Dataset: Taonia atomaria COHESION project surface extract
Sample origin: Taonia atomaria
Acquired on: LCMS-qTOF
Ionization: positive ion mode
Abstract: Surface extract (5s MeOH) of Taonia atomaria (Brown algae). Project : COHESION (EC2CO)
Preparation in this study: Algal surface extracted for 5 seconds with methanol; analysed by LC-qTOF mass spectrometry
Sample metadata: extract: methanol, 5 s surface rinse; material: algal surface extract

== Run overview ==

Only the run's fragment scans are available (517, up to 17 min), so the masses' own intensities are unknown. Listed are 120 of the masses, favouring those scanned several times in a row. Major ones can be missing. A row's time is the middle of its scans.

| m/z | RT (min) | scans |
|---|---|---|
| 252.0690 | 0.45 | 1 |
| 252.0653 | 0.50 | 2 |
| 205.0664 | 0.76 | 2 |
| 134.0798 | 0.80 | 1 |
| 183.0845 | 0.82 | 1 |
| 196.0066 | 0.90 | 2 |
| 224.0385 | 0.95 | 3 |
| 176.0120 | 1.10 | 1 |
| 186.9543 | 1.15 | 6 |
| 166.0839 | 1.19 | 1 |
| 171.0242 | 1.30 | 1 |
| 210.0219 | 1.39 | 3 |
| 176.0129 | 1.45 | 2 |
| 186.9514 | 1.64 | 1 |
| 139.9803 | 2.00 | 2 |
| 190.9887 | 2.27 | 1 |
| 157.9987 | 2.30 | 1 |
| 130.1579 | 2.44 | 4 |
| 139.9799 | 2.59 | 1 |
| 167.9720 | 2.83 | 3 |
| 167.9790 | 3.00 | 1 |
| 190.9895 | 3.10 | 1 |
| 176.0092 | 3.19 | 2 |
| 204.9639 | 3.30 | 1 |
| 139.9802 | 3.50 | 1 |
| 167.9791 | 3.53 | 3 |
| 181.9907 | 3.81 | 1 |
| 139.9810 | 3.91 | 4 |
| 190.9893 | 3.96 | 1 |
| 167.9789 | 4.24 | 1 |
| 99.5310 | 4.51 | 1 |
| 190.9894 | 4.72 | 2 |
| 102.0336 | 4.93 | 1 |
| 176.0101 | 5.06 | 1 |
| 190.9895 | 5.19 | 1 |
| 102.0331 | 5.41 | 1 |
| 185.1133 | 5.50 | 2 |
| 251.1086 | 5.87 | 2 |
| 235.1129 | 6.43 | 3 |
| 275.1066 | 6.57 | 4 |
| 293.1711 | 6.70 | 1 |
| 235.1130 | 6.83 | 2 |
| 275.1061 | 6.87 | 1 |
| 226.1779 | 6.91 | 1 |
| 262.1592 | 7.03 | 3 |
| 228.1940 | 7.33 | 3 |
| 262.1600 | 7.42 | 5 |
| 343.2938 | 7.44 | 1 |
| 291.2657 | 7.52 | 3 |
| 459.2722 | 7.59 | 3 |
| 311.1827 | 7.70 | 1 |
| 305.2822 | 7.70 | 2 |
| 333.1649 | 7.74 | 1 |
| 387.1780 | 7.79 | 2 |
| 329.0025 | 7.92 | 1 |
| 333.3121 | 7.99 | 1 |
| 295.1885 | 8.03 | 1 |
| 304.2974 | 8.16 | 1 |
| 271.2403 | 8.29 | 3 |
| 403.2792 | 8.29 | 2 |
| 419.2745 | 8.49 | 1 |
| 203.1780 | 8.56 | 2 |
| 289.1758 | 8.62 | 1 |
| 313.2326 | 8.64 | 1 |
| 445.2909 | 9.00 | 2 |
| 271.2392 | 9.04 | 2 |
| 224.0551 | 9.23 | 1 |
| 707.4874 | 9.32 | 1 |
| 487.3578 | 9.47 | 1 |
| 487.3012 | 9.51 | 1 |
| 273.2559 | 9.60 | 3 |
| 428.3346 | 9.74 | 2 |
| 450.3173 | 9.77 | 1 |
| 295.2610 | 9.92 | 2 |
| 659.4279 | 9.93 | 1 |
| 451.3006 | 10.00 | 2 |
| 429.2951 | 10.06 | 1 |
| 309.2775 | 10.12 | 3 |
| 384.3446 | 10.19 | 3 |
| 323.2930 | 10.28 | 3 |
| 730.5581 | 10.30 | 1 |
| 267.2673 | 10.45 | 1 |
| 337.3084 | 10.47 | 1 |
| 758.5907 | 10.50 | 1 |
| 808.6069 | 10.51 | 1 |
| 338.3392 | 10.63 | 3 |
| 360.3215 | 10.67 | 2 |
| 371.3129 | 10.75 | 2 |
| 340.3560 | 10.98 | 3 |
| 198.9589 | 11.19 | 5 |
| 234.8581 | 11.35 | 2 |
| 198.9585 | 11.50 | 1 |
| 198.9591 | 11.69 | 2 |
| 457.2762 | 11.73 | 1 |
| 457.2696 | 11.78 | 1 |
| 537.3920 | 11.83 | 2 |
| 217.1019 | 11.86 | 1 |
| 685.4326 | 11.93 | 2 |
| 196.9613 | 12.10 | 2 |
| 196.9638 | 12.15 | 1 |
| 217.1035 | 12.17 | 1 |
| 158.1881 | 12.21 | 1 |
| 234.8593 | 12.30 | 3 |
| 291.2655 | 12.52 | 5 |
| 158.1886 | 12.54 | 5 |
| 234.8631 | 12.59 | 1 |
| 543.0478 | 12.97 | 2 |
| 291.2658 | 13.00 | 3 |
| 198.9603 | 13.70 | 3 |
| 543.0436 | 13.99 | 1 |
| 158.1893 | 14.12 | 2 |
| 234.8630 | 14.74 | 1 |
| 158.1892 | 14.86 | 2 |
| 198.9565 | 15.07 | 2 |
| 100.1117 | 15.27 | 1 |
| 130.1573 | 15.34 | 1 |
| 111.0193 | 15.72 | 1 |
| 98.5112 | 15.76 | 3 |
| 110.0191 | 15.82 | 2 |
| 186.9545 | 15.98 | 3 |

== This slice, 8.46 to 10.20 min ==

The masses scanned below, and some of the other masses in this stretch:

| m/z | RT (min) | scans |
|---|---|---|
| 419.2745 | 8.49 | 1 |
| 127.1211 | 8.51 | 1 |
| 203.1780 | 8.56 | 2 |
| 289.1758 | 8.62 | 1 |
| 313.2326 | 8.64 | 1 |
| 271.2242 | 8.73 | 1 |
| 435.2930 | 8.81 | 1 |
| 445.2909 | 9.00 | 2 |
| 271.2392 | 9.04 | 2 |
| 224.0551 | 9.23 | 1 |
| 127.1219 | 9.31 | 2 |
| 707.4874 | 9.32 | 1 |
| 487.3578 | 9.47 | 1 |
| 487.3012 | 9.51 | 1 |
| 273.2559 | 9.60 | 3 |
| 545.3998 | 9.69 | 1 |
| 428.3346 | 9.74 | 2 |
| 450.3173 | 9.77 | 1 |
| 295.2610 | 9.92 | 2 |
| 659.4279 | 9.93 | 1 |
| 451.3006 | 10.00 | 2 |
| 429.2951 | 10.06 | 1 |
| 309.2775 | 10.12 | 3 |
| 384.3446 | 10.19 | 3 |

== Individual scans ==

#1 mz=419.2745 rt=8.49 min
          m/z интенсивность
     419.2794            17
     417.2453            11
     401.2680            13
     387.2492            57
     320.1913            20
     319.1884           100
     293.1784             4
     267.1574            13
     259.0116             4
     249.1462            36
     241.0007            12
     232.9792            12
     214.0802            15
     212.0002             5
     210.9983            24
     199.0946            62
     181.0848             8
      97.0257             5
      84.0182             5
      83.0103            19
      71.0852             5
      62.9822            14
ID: Likely formula C23H40O5 ([M+Na]+, ion C23H40NaO5+). (p = 0.75).
Fragment ions: 71.0852 C5H11+; 83.0103 C2H4NaO2+; 97.0257 C3H6NaO2+; 199.0946 C8H16NaO4+; 249.1462 C13H22NaO3+; 267.1574 C13H24NaO4+; 319.1884 C17H28NaO4+; 387.2492 C22H36NaO4+; 401.2680 C23H38NaO4+; 419.2794 precursor

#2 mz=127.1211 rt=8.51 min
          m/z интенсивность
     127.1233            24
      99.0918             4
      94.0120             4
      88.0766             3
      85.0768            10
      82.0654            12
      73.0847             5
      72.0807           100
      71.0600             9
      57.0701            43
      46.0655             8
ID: Tentative composition C7H15N2+. (p = 0.60).
Fragment ions: 46.0655 C2H8N+; 57.0701 C4H9+; 71.0600 C3H7N2+; 72.0807 C4H10N+; 82.0654 C5H8N+; 85.0768 C4H9N2+; 99.0918 C5H11N2+; 127.1233 precursor
Structure candidates for C7H14N2 [M+H]+, most likely first: 0.07 CCN=C=NCC(C)C (in silico); 0.05 N'-butyl-N-ethylmethanediimine, CCCCN=C=NCC; 0.88 something else

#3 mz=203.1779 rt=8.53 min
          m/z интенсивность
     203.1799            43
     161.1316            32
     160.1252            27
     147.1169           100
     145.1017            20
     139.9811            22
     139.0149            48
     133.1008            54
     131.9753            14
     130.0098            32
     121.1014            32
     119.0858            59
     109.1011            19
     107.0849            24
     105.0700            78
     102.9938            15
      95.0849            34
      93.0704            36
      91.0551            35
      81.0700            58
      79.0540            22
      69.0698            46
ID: Ion formula C15H23+; adduct and structure open. (p = 1.00).
Fragment ions: 69.0698 C5H9+; 79.0540 C6H7+; 81.0700 C6H9+; 91.0551 C7H7+; 93.0704 C7H9+; 95.0849 C7H11+; 105.0700 C8H9+; 107.0849 C8H11+; 109.1011 C8H13+; 119.0858 C9H11+; 121.1014 C9H13+; 133.1008 C10H13+; 145.1017 C11H13+; 147.1169 C11H15+; 160.1252 C12H16+•; 161.1316 C12H17+; 203.1799 precursor

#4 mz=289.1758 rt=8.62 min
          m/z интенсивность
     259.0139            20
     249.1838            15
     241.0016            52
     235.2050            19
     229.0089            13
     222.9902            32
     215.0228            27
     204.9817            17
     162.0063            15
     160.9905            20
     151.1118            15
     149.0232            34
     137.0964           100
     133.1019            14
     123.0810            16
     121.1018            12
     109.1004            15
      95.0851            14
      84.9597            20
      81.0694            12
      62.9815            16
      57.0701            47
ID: Tentative composition C16H26NaO3+. A better scan would help confirm this.

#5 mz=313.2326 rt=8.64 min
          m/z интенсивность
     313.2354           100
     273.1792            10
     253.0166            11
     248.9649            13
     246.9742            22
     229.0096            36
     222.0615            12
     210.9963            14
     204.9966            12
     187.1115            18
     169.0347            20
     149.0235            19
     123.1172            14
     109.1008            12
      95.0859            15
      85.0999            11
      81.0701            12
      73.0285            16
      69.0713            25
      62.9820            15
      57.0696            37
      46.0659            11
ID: Low-mass fragments fit 123.1172 C9H15+, 109.1008 C8H13+, 95.0859 C7H11+, 81.0701 C6H9+, 73.0285 C3H5O2+, 57.0696 C4H9+, 46.0659 C2H8N+.

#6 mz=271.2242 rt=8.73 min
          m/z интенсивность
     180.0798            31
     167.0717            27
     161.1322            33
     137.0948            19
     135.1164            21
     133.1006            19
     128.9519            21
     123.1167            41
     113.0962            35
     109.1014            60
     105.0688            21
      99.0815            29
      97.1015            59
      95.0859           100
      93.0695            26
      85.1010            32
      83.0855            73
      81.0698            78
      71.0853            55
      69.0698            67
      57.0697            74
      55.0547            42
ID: Ion formula C16H31O3+; adduct and structure open. (p = 0.99).
Fragment ions: 55.0547 C4H7+; 57.0697 C4H9+; 69.0698 C5H9+; 71.0853 C5H11+; 81.0698 C6H9+; 83.0855 C6H11+; 85.1010 C6H13+; 93.0695 C7H9+; 95.0859 C7H11+; 97.1015 C7H13+; 109.1014 C8H13+; 113.0962 C7H13O+; 123.1167 C9H15+; 133.1006 C10H13+; 135.1164 C10H15+
Structure candidates for C16H30O3 [M+H]+, most likely first: 0.23 9-Oxohexadecanoic acid, CCCCCCCC(=O)CCCCCCCC(=O)O; 0.05 10-keto palmitic acid, CCCCCCC(=O)CCCCCCCCC(=O)O; 0.72 something else

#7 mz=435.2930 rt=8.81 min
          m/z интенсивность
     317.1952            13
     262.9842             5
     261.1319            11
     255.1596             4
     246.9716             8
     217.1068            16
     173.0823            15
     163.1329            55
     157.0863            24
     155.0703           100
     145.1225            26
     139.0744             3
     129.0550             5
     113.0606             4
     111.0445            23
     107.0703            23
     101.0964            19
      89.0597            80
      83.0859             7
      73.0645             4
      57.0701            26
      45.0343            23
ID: Bis[2-(2-butoxyethoxy)ethyl] hexandioate, C22H42O8, [M+H]+, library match (level 2). SMILES CCCCOCCOCCOC(=O)CCCCC(=O)OCCOCCOCCCC A positional isomer or stereoisomer could give the same spectrum.
Fragment ions: 57.0701 C4H9+ (piece *CCCC); 73.0645 C4H9O+ (piece *OCCCC); 83.0859 C6H11+; 89.0597 C4H9O2+; 101.0964 C6H13O+ (piece *CCOCCCC); 107.0703 C4H11O3+; 111.0445 C6H7O2+; 113.0606 C6H9O2+; 129.0550 C6H9O3+; 139.0744 C8H11O2+; 145.1225 C8H17O2+ (piece *CCOCCOCCCC); 155.0703 C8H11O3+; 157.0863 C8H13O3+; 163.1329 C8H19O3+ (piece *OCCOCCOCCCC); 217.1068 C10H17O5+; 261.1319 C12H21O6+; 317.1952 C16H29O6+ (piece *CCOC(=O)CCCCC(=O)OCCOCCOCCCC)

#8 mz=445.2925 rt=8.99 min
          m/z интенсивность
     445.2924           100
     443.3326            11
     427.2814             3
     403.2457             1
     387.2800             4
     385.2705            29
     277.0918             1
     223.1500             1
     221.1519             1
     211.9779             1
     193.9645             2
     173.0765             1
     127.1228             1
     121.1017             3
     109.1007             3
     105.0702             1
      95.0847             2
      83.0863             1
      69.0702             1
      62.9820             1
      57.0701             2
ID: Tentative composition C27H41O5+.

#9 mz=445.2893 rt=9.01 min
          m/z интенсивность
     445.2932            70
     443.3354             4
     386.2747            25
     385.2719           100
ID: Tentative composition C25H42NaO5+. A better scan would help confirm this. (p = 0.84).
Fragment ions: 385.2719 C23H38NaO3+; 445.2932 precursor

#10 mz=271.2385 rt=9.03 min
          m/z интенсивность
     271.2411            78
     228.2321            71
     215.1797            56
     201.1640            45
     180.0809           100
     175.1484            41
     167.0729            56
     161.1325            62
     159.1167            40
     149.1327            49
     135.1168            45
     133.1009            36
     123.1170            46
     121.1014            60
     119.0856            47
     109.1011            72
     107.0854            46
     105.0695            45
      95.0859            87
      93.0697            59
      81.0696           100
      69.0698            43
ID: Ion formula C20H31+; adduct and structure open. (p = 1.00).
Fragment ions: 69.0698 C5H9+; 81.0696 C6H9+; 93.0697 C7H9+; 95.0859 C7H11+; 105.0695 C8H9+; 107.0854 C8H11+; 109.1011 C8H13+; 119.0856 C9H11+; 121.1014 C9H13+; 123.1170 C9H15+; 133.1009 C10H13+; 135.1168 C10H15+; 149.1327 C11H17+; 159.1167 C12H15+; 161.1325 C12H17+; 175.1484 C13H19+; 201.1640 C15H21+; 215.1797 C16H23+; 271.2411 precursor

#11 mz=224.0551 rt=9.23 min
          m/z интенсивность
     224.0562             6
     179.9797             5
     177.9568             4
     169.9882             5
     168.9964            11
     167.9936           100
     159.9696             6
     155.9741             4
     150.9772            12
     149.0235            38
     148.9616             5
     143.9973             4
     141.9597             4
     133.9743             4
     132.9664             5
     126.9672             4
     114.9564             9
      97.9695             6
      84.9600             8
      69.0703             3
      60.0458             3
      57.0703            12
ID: Tentative composition C11H14NS2+. (p = 0.58).
Fragment ions: 57.0703 C4H9+; 167.9936 C7H6NS2+; 224.0562 precursor
Structure candidates for C11H13NS2 [M+H]+, most likely first: 0.43 Butylcaptax, CCCCSc1nc2ccccc2s1; 0.05 2-tert-butylsulfanyl-1,3-benzothiazole, CC(C)(C)Sc1nc2ccccc2s1; 0.52 something else

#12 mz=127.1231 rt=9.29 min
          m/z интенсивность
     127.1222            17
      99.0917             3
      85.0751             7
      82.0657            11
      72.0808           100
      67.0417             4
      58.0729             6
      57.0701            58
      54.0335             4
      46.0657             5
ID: Likely formula C7H14N2 ([M+H]+, ion C7H15N2+). (p = 0.87).
Fragment ions: 46.0657 C2H8N+; 54.0335 C3H4N+; 57.0701 C4H9+; 72.0808 C4H10N+; 82.0657 C5H8N+; 85.0751 C4H9N2+; 127.1222 precursor

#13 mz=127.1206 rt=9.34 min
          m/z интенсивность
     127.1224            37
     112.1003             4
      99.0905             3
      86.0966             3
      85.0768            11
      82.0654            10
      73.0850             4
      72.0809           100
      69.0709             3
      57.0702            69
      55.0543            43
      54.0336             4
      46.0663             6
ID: Unassigned.

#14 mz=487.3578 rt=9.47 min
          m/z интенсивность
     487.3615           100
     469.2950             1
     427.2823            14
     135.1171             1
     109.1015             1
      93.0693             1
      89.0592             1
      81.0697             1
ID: Low-mass fragments fit 135.1171 C10H15+, 93.0693 C7H9+, 81.0697 C6H9+.

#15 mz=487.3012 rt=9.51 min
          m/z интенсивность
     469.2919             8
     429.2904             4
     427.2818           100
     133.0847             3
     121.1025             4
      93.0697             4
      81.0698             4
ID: Likely formula C27H44O6 ([M+Na]+, ion C27H44NaO6+). (p = 0.84).
Fragment ions: 81.0698 C6H9+; 427.2818 C25H40NaO4+; 469.2919 C27H42NaO5+

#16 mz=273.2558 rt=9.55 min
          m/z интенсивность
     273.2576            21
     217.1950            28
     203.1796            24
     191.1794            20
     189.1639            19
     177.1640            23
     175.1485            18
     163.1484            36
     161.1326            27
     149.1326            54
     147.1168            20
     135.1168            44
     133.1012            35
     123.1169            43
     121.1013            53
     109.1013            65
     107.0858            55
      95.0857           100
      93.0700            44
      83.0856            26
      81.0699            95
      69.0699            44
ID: Ion formula C20H33+; adduct and structure open. (p = 1.00).
Fragment ions: 69.0699 C5H9+; 81.0699 C6H9+; 83.0856 C6H11+; 93.0700 C7H9+; 95.0857 C7H11+; 107.0858 C8H11+; 109.1013 C8H13+; 121.1013 C9H13+; 123.1169 C9H15+; 133.1012 C10H13+; 135.1168 C10H15+; 147.1168 C11H15+; 149.1326 C11H17+; 161.1326 C12H17+; 163.1484 C12H19+; 175.1485 C13H19+; 177.1640 C13H21+; 189.1639 C14H21+; 191.1794 C14H23+; 203.1796 C15H23+; 217.1950 C16H25+; 273.2576 precursor

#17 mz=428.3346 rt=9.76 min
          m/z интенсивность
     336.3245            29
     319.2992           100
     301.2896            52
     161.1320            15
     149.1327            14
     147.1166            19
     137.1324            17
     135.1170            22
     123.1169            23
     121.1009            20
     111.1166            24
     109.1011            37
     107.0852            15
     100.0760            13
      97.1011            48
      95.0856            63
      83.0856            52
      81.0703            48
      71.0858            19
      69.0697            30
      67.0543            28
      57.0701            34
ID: Ion formula C24H46NO5+; adduct and structure open. (p = 0.98).
Fragment ions: 57.0701 C4H9+; 67.0543 C5H7+; 69.0697 C5H9+; 71.0858 C5H11+; 81.0703 C6H9+; 83.0856 C6H11+; 95.0856 C7H11+; 97.1011 C7H13+; 107.0852 C8H11+; 109.1011 C8H13+; 111.1166 C8H15+; 121.1009 C9H13+; 123.1169 C9H15+; 135.1170 C10H15+; 137.1324 C10H17+; 147.1166 C11H15+; 149.1327 C11H17+; 161.1320 C12H17+; 301.2896 C22H37+; 319.2992 C22H39O+; 336.3245 C22H42NO+

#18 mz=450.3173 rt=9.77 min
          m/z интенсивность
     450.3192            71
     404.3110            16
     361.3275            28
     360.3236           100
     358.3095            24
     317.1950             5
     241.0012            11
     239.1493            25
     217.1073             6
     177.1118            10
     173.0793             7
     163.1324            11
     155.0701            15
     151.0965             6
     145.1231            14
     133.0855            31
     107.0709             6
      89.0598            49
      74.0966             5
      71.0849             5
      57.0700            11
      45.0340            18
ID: Ion formula C24H45NNaO5+; adduct and structure open. Another ion of the same compound would help confirm this. (p = 0.93).
Fragment ions: 45.0340 C2H5O+; 57.0700 C4H9+; 71.0849 C5H11+; 74.0966 C4H12N+; 107.0709 C4H11O3+; 145.1231 C8H17O2+; 151.0965 C6H15O4+; 155.0701 C8H11O3+; 163.1324 C8H19O3+; 173.0793 C6H14NaO4+; 217.1073 C10H17O5+; 360.3236 C22H43NNaO+; 450.3192 precursor

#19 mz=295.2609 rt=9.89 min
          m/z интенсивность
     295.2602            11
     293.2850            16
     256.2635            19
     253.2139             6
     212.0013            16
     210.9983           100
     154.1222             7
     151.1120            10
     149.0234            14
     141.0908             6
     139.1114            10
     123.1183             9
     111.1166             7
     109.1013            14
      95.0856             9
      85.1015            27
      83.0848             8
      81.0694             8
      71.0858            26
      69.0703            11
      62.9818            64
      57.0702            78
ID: Low-mass fragments fit 95.0856 C7H11+, 85.1015 C6H13+, 83.0848 C6H11+, 81.0694 C6H9+, 71.0858 C5H11+, 69.0703 C5H9+, 57.0702 C4H9+.

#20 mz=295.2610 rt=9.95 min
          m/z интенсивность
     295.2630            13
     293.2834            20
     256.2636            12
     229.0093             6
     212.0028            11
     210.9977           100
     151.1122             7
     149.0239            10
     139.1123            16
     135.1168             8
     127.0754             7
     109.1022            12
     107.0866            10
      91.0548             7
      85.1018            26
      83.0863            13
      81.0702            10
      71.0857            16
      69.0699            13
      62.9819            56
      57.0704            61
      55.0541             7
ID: Low-mass fragments fit 91.0548 C7H7+, 85.1018 C6H13+, 83.0863 C6H11+, 81.0702 C6H9+, 71.0857 C5H11+, 69.0699 C5H9+, 57.0704 C4H9+, 55.0541 C4H7+.

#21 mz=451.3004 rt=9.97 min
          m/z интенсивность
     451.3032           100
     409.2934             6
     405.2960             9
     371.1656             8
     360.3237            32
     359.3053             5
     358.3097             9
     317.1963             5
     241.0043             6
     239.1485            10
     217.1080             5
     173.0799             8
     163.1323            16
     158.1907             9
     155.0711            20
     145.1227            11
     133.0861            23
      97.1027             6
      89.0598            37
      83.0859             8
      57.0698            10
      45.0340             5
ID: Likely formula C24H44O6 ([M+Na]+, ion C24H44NaO6+). A better scan would help confirm this. (p = 0.87).
Fragment ions: 45.0340 C2H5O+; 57.0698 C4H9+; 83.0859 C6H11+; 145.1227 C8H17O2+; 155.0711 C8H11O3+; 163.1323 C8H19O3+; 173.0799 C8H13O4+; 217.1080 C10H17O5+; 239.1485 C10H23O6+; 317.1963 C16H29O6+; 405.2960 C23H42NaO4+; 409.2934 C22H42NaO5+; 451.3032 precursor

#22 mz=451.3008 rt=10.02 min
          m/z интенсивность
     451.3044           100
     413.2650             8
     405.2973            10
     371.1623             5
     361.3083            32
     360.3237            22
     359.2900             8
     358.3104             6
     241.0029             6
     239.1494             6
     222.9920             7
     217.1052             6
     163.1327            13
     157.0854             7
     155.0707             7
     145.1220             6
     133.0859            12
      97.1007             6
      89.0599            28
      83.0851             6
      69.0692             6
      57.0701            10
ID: Likely formula C24H44O6 ([M+Na]+, ion C24H44NaO6+). A better scan would help confirm this. (p = 0.86).
Fragment ions: 57.0701 C4H9+; 69.0692 C5H9+; 83.0851 C6H11+; 97.1007 C7H13+; 145.1220 C8H17O2+; 155.0707 C8H11O3+; 157.0854 C8H13O3+; 163.1327 C8H19O3+; 217.1052 C8H18NaO5+; 239.1494 C10H23O6+; 359.2900 C22H40NaO2+; 405.2973 C23H42NaO4+; 451.3044 precursor

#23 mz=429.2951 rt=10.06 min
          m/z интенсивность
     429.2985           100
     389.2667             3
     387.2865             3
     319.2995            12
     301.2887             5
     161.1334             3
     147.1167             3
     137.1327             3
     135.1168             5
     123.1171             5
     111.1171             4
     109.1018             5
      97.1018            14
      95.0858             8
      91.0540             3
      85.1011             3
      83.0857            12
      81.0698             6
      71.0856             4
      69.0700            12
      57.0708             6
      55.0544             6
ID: Tentative composition C25H42NaO4+. Another ion of the same compound would help confirm this. (p = 0.71).
Fragment ions: 55.0544 C4H7+; 57.0708 C4H9+; 69.0700 C5H9+; 71.0856 C5H11+; 81.0698 C6H9+; 83.0857 C6H11+; 85.1011 C6H13+; 91.0540 C7H7+; 95.0858 C7H11+; 97.1018 C7H13+; 109.1018 C8H13+; 111.1171 C8H15+; 123.1171 C9H15+; 135.1168 C10H15+; 137.1327 C10H17+; 147.1167 C11H15+; 161.1334 C12H17+; 301.2887 C22H37+; 319.2995 C22H39O+; 387.2865 C23H40NaO3+; 429.2985 precursor

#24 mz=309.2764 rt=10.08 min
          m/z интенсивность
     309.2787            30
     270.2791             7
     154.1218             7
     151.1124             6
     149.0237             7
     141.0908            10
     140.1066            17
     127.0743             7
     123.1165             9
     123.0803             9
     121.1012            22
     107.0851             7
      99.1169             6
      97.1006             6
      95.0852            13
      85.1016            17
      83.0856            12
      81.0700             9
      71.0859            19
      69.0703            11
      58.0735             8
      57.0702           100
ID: Likely formula C20H36O2 ([M+H]+, ion C20H37O2+). (p = 0.79).
Fragment ions: 57.0702 C4H9+; 69.0703 C5H9+; 71.0859 C5H11+; 81.0700 C6H9+; 83.0856 C6H11+; 85.1016 C6H13+; 95.0852 C7H11+; 97.1006 C7H13+; 99.1169 C7H15+; 107.0851 C8H11+; 121.1012 C9H13+; 123.0803 C8H11O+; 123.1165 C9H15+; 141.0908 C8H13O2+; 151.1124 C10H15O+; 309.2787 precursor

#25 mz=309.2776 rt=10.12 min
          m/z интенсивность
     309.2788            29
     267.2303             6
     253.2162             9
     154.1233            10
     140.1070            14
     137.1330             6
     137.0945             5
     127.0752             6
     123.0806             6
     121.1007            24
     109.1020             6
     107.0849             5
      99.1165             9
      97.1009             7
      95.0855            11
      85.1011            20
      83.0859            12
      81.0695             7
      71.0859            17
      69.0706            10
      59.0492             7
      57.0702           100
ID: Likely formula C20H36O2 ([M+H]+, ion C20H37O2+). (p = 0.79).
Fragment ions: 57.0702 C4H9+; 59.0492 C3H7O+; 69.0706 C5H9+; 71.0859 C5H11+; 81.0695 C6H9+; 83.0859 C6H11+; 85.1011 C6H13+; 95.0855 C7H11+; 97.1009 C7H13+; 99.1165 C7H15+; 107.0849 C8H11+; 109.1020 C8H13+; 121.1007 C9H13+; 123.0806 C8H11O+; 127.0752 C7H11O2+; 137.1330 C10H17+; 253.2162 C16H29O2+; 267.2303 C17H31O2+; 309.2788 precursor

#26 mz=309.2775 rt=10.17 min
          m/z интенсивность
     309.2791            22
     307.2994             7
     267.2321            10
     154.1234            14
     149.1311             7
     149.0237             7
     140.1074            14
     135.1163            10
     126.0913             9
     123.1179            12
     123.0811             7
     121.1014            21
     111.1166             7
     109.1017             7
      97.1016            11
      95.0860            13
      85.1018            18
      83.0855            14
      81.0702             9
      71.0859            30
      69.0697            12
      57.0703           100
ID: Likely formula C20H36O2 ([M+H]+, ion C20H37O2+). (p = 0.78).
Fragment ions: 57.0703 C4H9+; 69.0697 C5H9+; 71.0859 C5H11+; 81.0702 C6H9+; 83.0855 C6H11+; 85.1018 C6H13+; 95.0860 C7H11+; 97.1016 C7H13+; 109.1017 C8H13+; 111.1166 C8H15+; 121.1014 C9H13+; 123.0811 C8H11O+; 135.1163 C10H15+; 267.2321 C17H31O2+; 309.2791 precursor

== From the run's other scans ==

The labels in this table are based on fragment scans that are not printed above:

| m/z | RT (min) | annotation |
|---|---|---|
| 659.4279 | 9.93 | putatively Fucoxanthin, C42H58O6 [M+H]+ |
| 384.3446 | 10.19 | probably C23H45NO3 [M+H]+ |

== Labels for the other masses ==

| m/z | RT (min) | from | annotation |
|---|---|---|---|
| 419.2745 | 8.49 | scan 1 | probably C23H40O5 [M+Na]+ |
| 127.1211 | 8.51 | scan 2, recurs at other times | tentatively C7H15N2+ (perhaps background, or a peak's tail) |
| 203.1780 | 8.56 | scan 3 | C15H23+ |
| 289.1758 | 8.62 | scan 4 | tentatively C16H26NaO3+ |
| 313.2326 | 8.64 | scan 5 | no label |
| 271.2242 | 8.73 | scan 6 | C16H31O3+ |
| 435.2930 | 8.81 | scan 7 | putatively Bis[2-(2-butoxyethoxy)ethyl] hexandioate, C22H42O8 [M+H]+, usually a lab contaminant |
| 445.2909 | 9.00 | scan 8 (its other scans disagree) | tentatively C27H41O5+ |
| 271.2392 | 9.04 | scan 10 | C20H31+ |
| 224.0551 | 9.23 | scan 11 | tentatively C11H14NS2+ |
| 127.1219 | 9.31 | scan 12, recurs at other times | probably C7H14N2 [M+H]+ (perhaps background, or a peak's tail) |
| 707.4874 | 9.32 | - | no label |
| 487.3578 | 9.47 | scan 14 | no label |
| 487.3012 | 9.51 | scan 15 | probably C27H44O6 [M+Na]+ |
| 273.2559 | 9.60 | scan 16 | C20H33+ |
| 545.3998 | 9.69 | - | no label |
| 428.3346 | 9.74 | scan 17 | C24H46NO5+ |
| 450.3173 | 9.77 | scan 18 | probably C24H45NNaO5+ |
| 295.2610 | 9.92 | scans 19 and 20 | no label |
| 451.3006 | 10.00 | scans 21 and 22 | probably C24H44O6 [M+Na]+ |
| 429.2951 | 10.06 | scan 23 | tentatively C25H42NaO4+ |
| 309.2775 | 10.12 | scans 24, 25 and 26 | probably C20H36O2 [M+H]+ |